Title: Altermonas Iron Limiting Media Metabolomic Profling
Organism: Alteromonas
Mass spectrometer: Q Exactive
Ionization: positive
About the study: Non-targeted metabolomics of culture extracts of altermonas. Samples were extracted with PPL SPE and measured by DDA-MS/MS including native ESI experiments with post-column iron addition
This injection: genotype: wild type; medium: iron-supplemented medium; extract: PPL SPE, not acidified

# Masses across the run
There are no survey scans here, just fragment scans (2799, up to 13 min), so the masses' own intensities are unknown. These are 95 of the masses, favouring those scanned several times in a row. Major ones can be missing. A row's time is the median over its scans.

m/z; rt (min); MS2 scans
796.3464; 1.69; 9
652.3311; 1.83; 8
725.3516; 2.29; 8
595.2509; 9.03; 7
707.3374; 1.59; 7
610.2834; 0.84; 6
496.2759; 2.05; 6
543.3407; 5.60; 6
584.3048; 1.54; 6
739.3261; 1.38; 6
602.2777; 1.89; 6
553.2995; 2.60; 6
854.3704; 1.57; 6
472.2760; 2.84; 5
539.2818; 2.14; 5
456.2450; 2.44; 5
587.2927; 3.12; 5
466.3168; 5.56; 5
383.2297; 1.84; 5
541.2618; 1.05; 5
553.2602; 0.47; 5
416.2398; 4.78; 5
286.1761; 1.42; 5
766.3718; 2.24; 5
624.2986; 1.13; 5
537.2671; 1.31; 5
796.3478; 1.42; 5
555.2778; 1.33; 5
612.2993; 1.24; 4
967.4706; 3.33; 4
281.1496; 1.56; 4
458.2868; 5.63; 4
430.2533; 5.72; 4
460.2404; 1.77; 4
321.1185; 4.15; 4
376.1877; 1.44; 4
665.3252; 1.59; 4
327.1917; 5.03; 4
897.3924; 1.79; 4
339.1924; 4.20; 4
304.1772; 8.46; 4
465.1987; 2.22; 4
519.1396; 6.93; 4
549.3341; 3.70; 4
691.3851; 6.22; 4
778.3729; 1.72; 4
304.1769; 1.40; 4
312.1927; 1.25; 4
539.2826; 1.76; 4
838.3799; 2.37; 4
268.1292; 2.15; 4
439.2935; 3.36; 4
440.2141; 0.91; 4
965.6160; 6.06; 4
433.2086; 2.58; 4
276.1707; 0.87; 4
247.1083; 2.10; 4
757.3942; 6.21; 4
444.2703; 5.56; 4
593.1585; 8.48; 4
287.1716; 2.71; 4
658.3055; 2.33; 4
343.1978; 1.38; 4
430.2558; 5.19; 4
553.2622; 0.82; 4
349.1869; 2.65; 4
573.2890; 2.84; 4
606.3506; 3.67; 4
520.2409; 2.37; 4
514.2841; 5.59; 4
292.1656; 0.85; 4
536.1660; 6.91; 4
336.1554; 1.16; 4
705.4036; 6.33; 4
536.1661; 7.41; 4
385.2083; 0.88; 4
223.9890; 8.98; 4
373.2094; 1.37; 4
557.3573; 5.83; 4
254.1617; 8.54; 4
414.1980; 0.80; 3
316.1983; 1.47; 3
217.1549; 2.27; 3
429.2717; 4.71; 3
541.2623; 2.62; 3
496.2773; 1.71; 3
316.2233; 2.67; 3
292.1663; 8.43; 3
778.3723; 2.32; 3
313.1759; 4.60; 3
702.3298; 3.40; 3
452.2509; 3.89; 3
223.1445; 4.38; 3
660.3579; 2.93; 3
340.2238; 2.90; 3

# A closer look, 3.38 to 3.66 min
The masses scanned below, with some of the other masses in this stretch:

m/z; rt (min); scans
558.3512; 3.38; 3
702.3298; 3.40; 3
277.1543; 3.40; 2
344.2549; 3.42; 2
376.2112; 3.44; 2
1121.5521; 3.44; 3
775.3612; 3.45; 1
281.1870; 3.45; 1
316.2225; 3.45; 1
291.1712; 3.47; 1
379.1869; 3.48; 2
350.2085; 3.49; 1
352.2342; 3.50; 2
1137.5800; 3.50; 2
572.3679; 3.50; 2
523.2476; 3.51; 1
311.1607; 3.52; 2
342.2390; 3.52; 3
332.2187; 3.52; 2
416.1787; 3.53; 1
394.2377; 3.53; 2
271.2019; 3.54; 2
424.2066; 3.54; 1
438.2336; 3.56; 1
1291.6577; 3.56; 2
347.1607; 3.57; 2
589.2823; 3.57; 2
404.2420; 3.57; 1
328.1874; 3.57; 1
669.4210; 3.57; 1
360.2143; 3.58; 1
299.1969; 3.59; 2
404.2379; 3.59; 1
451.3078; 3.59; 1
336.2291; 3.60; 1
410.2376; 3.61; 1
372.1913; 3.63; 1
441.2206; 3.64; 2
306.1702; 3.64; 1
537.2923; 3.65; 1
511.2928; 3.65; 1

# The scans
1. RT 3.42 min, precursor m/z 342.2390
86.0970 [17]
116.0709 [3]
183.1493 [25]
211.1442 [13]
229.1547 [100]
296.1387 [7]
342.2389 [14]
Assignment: C17H31N3O4, seen as [M+H]+. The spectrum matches diprotin A, CCC(C)C(N)C(=O)N1CCCC1C(=O)NC(C(=O)O)C(C)CC (MSI level 2). Stereochemistry is not determined.
Peak formulas, by exact mass: 342.2389: precursor; 229.1547: C11H21N2O3+ (C6H11NO lost); 211.1442: C11H19N2O2+ (C6H13NO2 lost); 183.1493: C10H19N2O+ (C7H13NO3 lost); 86.0970: C5H12N+

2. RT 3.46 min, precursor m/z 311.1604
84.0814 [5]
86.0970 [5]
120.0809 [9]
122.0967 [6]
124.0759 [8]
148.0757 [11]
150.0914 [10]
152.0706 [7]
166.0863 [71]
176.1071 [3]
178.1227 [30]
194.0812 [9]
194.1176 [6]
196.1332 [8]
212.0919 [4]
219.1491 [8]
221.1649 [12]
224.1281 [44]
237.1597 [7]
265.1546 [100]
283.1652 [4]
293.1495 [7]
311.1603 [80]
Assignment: Ion formula C15H23N2O5+; adduct and structure open. (p = 0.99).
Peak formulas, by exact mass: 311.1603: precursor; 293.1495: C15H21N2O4+ (H2O lost); 265.1546: C14H21N2O3+ (CH2O2 lost); 237.1597: C13H21N2O2+ (C2H2O3 lost); 224.1281: C12H18NO3+ (C3H5NO2 lost); 221.1649: C13H21N2O+ (C2H2O4 lost); 219.1491: C13H19N2O+ (C2H4O4 lost); 196.1332: C11H18NO2+ (C4H5NO3 lost); 194.1176: C11H16NO2+ (C4H7NO3 lost); 194.0812: C10H12NO3+ (C5H11NO2 lost); 178.1227: C11H16NO+ (C4H7NO4 lost); 166.0863: C9H12NO2+ (C6H11NO3 lost); 152.0706: C8H10NO2+ (C7H13NO3 lost); 150.0914: C9H12NO+ (C6H11NO4 lost); 148.0757: C9H10NO+ (C6H13NO4 lost); 124.0759: C7H10NO+ (C8H13NO4 lost); 122.0967: C8H12N+ (C7H11NO5 lost); 120.0809: C8H10N+ (C7H13NO5 lost); 86.0970: C5H12N+; 84.0814: C5H10N+

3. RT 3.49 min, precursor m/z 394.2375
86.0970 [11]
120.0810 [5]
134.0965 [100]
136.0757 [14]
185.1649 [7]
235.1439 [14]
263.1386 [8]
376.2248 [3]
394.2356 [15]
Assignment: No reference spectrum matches. No formula scored well. Low-mass fragments fit 134.0965 C9H12N+, 86.0970 C5H12N+.

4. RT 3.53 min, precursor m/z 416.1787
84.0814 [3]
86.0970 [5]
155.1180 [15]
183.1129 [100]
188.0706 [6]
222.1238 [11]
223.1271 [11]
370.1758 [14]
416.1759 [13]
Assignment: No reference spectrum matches. Tentative formulas, best first: C19H27N3NaO6+ 0.10.

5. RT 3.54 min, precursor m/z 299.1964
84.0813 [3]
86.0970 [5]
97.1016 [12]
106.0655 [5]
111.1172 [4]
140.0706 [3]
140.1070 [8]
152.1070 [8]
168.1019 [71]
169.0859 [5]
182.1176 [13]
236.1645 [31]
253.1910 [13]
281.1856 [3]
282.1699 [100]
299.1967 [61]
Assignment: C15H27N2O4+; most likely C15H26N2O4 as [M+H]+. No structure assigned. (p = 0.72).
Peak formulas, by exact mass: 299.1967: precursor; 282.1699: C15H24NO4+ (NH3 lost); 253.1910: C14H25N2O2+ (CH2O2 lost); 236.1645: C14H22NO2+ (CH5NO2 lost); 182.1176: C10H16NO2+ (C5H11NO2 lost); 169.0859: C9H13O3+ (C6H14N2O lost); 168.1019: C9H14NO2+ (C6H13NO2 lost); 152.1070: C9H14NO+ (C6H13NO3 lost); 140.1070: C8H14NO+ (C7H13NO3 lost); 111.1172: C8H15+ (C7H12N2O4 lost); 106.0655: C7H8N+ (C8H19NO4 lost); 97.1016: C7H13+; 86.0970: C5H12N+

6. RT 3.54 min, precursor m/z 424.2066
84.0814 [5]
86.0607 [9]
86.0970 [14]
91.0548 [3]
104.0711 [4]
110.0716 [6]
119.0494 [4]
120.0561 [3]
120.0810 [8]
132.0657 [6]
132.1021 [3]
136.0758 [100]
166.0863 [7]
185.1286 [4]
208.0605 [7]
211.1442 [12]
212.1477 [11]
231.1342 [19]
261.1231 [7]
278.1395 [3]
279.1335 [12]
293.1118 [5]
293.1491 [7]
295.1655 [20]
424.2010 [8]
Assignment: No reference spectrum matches. Tentative formulas, best first: C20H30N3O7+ 0.28. Low-mass fragments fit 132.0657 C5H10NO3+, 120.0810 C8H10N+, 86.0970 C5H12N+, 86.0607 C4H8NO+.

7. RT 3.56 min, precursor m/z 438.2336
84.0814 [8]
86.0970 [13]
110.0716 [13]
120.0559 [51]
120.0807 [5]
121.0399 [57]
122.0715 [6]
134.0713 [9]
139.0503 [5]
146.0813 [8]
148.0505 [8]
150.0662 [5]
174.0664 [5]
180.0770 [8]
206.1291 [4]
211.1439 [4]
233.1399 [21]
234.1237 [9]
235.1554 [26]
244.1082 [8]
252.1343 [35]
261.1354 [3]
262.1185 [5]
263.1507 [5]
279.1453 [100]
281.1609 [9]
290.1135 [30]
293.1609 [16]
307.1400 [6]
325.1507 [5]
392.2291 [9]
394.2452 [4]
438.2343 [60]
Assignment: C20H32N5O6+; most likely C20H31N5O6 as [M+H]+. No structure assigned. (p = 0.80).
Peak formulas, by exact mass: 438.2343: precursor; 392.2291: C19H30N5O4+ (CH2O2 lost); 325.1507: C14H21N4O5+ (C6H11NO lost); 307.1400: C14H19N4O4+ (C6H13NO2 lost); 293.1609: C14H21N4O3+ (C6H11NO3 lost); 290.1135: C14H16N3O4+ (C6H16N2O2 lost); 281.1609: C13H21N4O3+ (C7H11NO3 lost); 279.1453: C13H19N4O3+ (C7H13NO3 lost); 262.1185: C13H16N3O3+ (C7H16N2O3 lost); 252.1343: C12H18N3O3+ (C8H14N2O3 lost); 244.1082: C13H14N3O2+ (C7H18N2O4 lost); 235.1554: C12H19N4O+; 234.1237: C12H16N3O2+; 206.1291: C11H16N3O+; 180.0770: C8H10N3O2+; 174.0664: C9H8N3O+; 150.0662: C7H8N3O+; 148.0505: C7H6N3O+; 146.0813: C6H12NO3+; 139.0503: C6H7N2O2+; 134.0713: C7H8N3+; 122.0715: C6H8N3+; 121.0399: C6H5N2O+; 120.0807: C8H10N+; 120.0559: C6H6N3+; 110.0716: C5H8N3+; 86.0970: C5H12N+; 84.0814: C5H10N+

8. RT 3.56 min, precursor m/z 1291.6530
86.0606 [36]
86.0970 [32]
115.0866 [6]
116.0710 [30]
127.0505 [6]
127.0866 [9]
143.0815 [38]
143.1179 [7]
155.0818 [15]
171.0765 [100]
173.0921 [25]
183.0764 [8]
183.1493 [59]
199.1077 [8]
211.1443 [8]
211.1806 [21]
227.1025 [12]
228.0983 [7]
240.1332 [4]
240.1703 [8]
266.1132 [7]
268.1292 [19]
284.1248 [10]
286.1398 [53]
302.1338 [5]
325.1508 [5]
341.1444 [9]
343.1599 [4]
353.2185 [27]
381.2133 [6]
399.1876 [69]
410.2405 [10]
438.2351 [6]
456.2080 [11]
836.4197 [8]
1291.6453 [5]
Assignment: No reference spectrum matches. No formula scored well. Low-mass fragments fit 173.0921 C7H13N2O3+, 171.0765 C7H11N2O3+, 155.0818 C7H11N2O2+, 143.0815 C6H11N2O2+, 127.0505 C5H7N2O2+, 116.0710 C5H10NO2+, 115.0866 C5H11N2O+, 86.0970 C5H12N+, 86.0606 C4H8NO+. Possible markers: 86.0970 (leucine or isoleucine immonium).

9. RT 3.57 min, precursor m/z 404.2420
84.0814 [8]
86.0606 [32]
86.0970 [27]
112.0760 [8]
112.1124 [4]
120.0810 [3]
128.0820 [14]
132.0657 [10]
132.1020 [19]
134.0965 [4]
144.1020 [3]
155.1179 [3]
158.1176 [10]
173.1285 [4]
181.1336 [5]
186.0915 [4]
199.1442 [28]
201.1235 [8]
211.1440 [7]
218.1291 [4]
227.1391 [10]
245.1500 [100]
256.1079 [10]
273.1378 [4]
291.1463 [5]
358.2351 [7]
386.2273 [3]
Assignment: C18H34N3O7+; most likely C18H33N3O7 as [M+H]+. No structure assigned. (p = 0.94).
Peak formulas, by exact mass: 358.2351: C17H32N3O5+ (CH2O2 lost); 245.1500: C11H21N2O4+ (C7H13NO3 lost); 227.1391: C11H19N2O3+ (C7H15NO4 lost); 211.1440: C11H19N2O2+ (C7H15NO5 lost); 201.1235: C9H17N2O3+; 199.1442: C10H19N2O2+; 186.0915: C12H12NO+; 181.1336: C10H17N2O+; 158.1176: C8H16NO2+; 132.1020: C6H14NO2+; 132.0657: C5H10NO3+; 128.0820: C5H10N3O+; 112.0760: C6H10NO+; 86.0970: C5H12N+; 86.0606: C4H8NO+; 84.0814: C5H10N+

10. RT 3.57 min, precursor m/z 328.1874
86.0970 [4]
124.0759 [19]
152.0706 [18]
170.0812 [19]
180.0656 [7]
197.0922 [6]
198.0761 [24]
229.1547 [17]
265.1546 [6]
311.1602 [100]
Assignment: Ion formula C15H26N3O5+; adduct and structure open. (p = 0.92).
Peak formulas, by exact mass: 311.1602: C15H23N2O5+ (NH3 lost); 265.1546: C14H21N2O3+ (CH5NO2 lost); 229.1547: C11H21N2O3+ (C4H5NO2 lost); 198.0761: C9H12NO4+ (C6H14N2O lost); 197.0922: C9H13N2O3+ (C6H13NO2 lost); 180.0656: C9H10NO3+ (C6H16N2O2 lost); 170.0812: C8H12NO3+ (C7H14N2O2 lost); 152.0706: C8H10NO2+ (C7H16N2O3 lost); 124.0759: C7H10NO+; 86.0970: C5H12N+

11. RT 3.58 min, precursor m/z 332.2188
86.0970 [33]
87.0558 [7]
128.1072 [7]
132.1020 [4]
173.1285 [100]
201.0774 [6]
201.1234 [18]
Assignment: C15H30N3O5+; most likely C15H29N3O5 as [M+H]+. No structure assigned. (p = 0.99). Likely class: Carboxylic acids and derivatives.
Peak formulas, by exact mass: 201.1234: C9H17N2O3+ (C6H13NO2 lost); 173.1285: C8H17N2O2+ (C7H13NO3 lost); 132.1020: C6H14NO2+; 128.1072: C7H14NO+; 87.0558: C3H7N2O+; 86.0970: C5H12N+
Possible structures for C15H29N3O5 [M+H]+ (probability): Ser-Ile-Ile, CCC(C)C(NC(=O)C(NC(=O)C(N)CO)C(C)CC)C(=O)O: 16%; Ser-Ile-Leu, CCC(C)C(NC(=O)C(N)CO)C(=O)NC(CC(C)C)C(=O)O: 10%; Ser-Leu-Leu, CC(C)CC(NC(=O)C(CC(C)C)NC(=O)C(N)CO)C(=O)O: 4%; Ser-Leu-Ile, CCC(C)C(NC(=O)C(CC(C)C)NC(=O)C(N)CO)C(=O)O: 4%; other: 66%

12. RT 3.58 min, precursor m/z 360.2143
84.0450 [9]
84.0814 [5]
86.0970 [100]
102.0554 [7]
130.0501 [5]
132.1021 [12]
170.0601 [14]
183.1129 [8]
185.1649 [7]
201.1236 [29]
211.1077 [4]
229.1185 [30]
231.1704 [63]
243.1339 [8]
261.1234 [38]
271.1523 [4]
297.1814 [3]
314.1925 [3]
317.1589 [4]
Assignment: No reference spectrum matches. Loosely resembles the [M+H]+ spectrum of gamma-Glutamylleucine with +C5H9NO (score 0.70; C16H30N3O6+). Tentative formulas, best first: C16H30N3O6+ 0.84. The first would be C16H29N3O6 as [M+H]+. Under C16H30N3O6+: fragment formulas: 261.1234 C14H17N2O3+, 243.1339 C11H19N2O4+, 231.1704 C11H23N2O3+, 229.1185 C10H17N2O4+, 211.1077 C10H15N2O3+, 201.1236 C9H17N2O3+, 185.1649 C10H21N2O+, 183.1129 C9H15N2O2+, 170.0601 C11H8NO+, 132.1021 C6H14NO2+, 130.0501 C5H8NO3+, 102.0554 C4H8NO2+, 86.0970 C5H12N+, 84.0814 C5H10N+, 84.0450 C4H6NO+. Losses from the precursor: C5H7NO3 to 231.1704.

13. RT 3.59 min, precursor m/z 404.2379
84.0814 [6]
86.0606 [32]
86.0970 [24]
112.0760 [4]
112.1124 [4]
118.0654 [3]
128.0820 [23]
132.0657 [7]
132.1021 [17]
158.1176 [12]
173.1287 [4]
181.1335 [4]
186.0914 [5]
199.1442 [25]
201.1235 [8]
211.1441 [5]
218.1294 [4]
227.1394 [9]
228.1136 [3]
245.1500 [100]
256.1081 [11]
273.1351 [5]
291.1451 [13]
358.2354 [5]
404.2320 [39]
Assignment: C18H34N3O7+; most likely C18H33N3O7 as [M+H]+. No structure assigned. (p = 0.94).
Peak formulas, by exact mass: 358.2354: C17H32N3O5+ (CH2O2 lost); 291.1451: C13H23O7+ (C5H11N3 lost); 273.1351: C13H21O6+ (C5H13N3O lost); 245.1500: C11H21N2O4+ (C7H13NO3 lost); 227.1394: C11H19N2O3+ (C7H15NO4 lost); 211.1441: C11H19N2O2+ (C7H15NO5 lost); 201.1235: C9H17N2O3+; 199.1442: C10H19N2O2+; 186.0914: C12H12NO+; 181.1335: C10H17N2O+; 173.1287: C8H17N2O2+; 158.1176: C8H16NO2+; 132.1021: C6H14NO2+; 132.0657: C5H10NO3+; 128.0820: C5H10N3O+; 112.1124: C7H14N+; 86.0970: C5H12N+; 86.0606: C4H8NO+; 84.0814: C5H10N+

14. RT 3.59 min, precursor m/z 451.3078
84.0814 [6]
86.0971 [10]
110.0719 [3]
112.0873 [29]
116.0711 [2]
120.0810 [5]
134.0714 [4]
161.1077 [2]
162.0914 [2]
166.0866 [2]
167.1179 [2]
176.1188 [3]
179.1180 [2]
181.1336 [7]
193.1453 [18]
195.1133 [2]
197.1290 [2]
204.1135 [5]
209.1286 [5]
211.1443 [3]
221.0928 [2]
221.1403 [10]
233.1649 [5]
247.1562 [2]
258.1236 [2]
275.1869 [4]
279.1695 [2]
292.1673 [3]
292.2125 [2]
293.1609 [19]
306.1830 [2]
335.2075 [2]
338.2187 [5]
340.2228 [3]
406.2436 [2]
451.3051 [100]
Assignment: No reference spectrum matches. No formula scored well. Low-mass fragments fit 161.1077 C10H13N2+, 120.0810 C8H10N+, 116.0711 C5H10NO2+, 86.0971 C5H12N+, 84.0814 C5H10N+. Possible markers: 120.0810 (phenylalanine immonium), 86.0971 (leucine or isoleucine immonium), 84.0814 (lysine or pipecolate immonium).

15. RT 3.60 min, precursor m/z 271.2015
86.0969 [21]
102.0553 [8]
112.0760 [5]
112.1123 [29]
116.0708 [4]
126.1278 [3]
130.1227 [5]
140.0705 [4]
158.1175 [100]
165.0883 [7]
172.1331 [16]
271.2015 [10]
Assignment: C14H27N2O3+; most likely C14H26N2O3 as [M+H]+. No structure assigned. (p = 0.95). Likely class: Carboxylic acids and derivatives.
Peak formulas, by exact mass: 271.2015: precursor; 172.1331: C9H18NO2+ (C5H9NO lost); 158.1175: C8H16NO2+ (C6H11NO lost); 130.1227: C7H16NO+ (C7H11NO2 lost); 112.1123: C7H14N+ (C7H13NO3 lost); 112.0760: C6H10NO+ (C8H17NO2 lost); 102.0553: C4H8NO2+ (C10H19NO lost); 86.0969: C5H12N+ (C9H15NO3 lost)
Possible structures for C14H26N2O3 [M+H]+ (probability): CC(C)CC(NC(C)C(=O)NC1CCCC1)C(=O)O: 45%; CC(C)CC(NC(C)C(=O)N1CCCCC1)C(=O)O: 19%; other: 36%

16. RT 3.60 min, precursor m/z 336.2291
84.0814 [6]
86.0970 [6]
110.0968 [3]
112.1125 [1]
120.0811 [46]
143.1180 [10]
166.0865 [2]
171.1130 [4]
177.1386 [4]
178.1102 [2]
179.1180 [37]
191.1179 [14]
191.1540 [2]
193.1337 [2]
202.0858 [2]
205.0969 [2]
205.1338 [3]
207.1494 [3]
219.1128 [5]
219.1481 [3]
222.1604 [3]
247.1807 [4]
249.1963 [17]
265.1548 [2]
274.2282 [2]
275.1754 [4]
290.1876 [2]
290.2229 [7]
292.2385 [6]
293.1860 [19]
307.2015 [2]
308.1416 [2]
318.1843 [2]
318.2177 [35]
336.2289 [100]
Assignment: C18H30N3O3+; most likely C18H29N3O3 as [M+H]+. No structure assigned. (p = 0.72).
Peak formulas, by exact mass: 336.2289: precursor; 318.2177: C18H28N3O2+ (H2O lost); 293.1860: C16H25N2O3+ (C2H5N lost); 292.2385: C17H30N3O+ (CO2 lost); 290.2229: C17H28N3O+ (CH2O2 lost); 275.1754: C16H23N2O2+ (C2H7NO lost); 265.1548: C14H21N2O3+ (C4H9N lost); 249.1963: C15H25N2O+ (C3H5NO2 lost); 247.1807: C15H23N2O+ (C3H7NO2 lost); 222.1604: C12H20N3O+ (C6H10O2 lost); 219.1481: C13H19N2O+ (C5H11NO2 lost); 219.1128: C12H15N2O2+ (C6H15NO lost); 207.1494: C12H19N2O+ (C6H11NO2 lost); 205.1338: C12H17N2O+ (C6H13NO2 lost); 191.1540: C12H19N2+ (C6H11NO3 lost); 191.1179: C11H15N2O+ (C7H15NO2 lost); 179.1180: C10H15N2O+ (C8H15NO2 lost); 177.1386: C11H17N2+ (C7H13NO3 lost); 171.1130: C8H15N2O2+ (C10H15NO lost); 166.0865: C9H12NO2+ (C9H18N2O lost); 143.1180: C7H15N2O+ (C11H15NO2 lost); 120.0811: C8H10N+; 110.0968: C7H12N+; 86.0970: C5H12N+; 84.0814: C5H10N+

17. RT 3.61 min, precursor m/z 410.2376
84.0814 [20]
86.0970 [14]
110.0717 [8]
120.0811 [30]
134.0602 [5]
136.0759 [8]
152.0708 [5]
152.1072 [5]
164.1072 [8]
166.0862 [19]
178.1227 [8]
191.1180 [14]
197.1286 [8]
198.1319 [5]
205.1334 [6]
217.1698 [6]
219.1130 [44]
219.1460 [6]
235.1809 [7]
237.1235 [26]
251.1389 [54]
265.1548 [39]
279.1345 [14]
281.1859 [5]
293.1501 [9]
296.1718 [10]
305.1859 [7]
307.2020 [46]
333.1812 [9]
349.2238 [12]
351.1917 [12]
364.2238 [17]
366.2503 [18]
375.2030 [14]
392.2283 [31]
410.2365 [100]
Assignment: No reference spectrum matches. No formula scored well. Losses from the precursor: H2O to 392.2283. Low-mass fragments fit 152.1072 C9H14NO+, 152.0708 C8H10NO2+, 136.0759 C8H10NO+, 120.0811 C8H10N+, 86.0970 C5H12N+, 84.0814 C5H10N+. Possible markers: 136.0759 (tyrosine immonium), 120.0811 (phenylalanine immonium), 86.0970 (leucine or isoleucine immonium).

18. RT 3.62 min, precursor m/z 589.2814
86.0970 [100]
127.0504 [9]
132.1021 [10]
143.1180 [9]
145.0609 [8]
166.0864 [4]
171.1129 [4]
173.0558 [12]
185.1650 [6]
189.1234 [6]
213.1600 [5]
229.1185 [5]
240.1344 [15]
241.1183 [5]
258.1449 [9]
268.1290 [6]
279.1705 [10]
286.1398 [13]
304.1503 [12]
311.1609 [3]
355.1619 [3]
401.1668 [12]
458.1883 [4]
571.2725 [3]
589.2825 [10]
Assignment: C24H41N6O11+; most likely C24H40N6O11 as [M+H]+. No structure assigned. (p = 0.94).
Peak formulas, by exact mass: 589.2825: precursor; 401.1668: C16H25N4O8+ (C8H16N2O3 lost); 304.1503: C12H22N3O6+; 286.1398: C12H20N3O5+; 279.1705: C15H23N2O3+; 268.1290: C12H18N3O4+; 258.1449: C11H20N3O4+; 241.1183: C11H17N2O4+; 240.1344: C11H18N3O3+; 213.1600: C11H21N2O2+; 189.1234: C8H17N2O3+; 185.1650: C10H21N2O+; 173.0558: C6H9N2O4+; 166.0864: C9H12NO2+; 145.0609: C5H9N2O3+; 143.1180: C7H15N2O+; 132.1021: C6H14NO2+; 127.0504: C5H7N2O2+; 86.0970: C5H12N+

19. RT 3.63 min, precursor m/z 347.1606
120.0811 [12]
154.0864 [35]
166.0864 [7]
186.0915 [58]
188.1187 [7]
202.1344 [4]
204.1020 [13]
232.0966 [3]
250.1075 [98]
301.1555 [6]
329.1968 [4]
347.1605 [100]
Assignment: C18H23N2O5+; most likely C18H22N2O5 as [M+H]+. No structure assigned. (p = 0.86).
Peak formulas, by exact mass: 347.1605: precursor; 301.1555: C17H21N2O3+ (CH2O2 lost); 250.1075: C13H16NO4+ (C5H7NO lost); 204.1020: C12H14NO2+ (C6H9NO3 lost); 186.0915: C12H12NO+ (C6H11NO4 lost); 166.0864: C9H12NO2+ (C9H11NO3 lost); 154.0864: C8H12NO2+ (C10H11NO3 lost); 120.0811: C8H10N+

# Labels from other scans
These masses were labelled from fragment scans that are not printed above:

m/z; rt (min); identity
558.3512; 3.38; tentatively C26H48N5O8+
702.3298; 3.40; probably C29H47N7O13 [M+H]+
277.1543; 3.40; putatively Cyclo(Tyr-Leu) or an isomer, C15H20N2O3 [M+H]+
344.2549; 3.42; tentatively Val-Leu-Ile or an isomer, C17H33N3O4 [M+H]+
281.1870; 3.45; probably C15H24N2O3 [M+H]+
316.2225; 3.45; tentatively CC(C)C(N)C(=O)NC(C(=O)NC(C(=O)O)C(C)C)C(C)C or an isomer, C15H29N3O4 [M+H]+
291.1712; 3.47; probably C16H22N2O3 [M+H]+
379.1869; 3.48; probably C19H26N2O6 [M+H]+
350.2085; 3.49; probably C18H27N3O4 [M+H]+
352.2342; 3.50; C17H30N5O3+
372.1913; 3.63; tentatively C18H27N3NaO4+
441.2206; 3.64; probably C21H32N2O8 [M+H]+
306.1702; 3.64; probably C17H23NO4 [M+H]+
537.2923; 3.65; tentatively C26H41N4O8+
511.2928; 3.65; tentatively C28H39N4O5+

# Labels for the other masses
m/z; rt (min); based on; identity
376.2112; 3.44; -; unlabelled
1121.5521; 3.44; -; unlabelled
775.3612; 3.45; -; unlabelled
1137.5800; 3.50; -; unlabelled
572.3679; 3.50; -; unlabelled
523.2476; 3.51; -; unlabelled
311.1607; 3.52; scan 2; C15H23N2O5+
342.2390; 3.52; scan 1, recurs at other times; putatively diprotin A or an isomer, C17H31N3O4 [M+H]+ (perhaps background, or a peak's tail)
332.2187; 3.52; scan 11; probably C15H29N3O5 [M+H]+
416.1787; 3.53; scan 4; unlabelled
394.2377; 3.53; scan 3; unlabelled
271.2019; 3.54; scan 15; probably C14H26N2O3 [M+H]+
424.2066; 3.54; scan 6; unlabelled
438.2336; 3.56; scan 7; probably C20H31N5O6 [M+H]+
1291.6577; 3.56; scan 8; unlabelled
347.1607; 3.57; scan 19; probably C18H22N2O5 [M+H]+
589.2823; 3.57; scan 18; probably C24H40N6O11 [M+H]+
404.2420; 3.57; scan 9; probably C18H33N3O7 [M+H]+
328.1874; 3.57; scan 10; C15H26N3O5+
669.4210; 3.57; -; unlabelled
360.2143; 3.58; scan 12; unlabelled
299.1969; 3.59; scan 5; probably C15H26N2O4 [M+H]+
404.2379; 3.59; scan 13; probably C18H33N3O7 [M+H]+
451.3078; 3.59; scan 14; unlabelled
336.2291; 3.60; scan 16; probably C18H29N3O3 [M+H]+
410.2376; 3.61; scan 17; unlabelled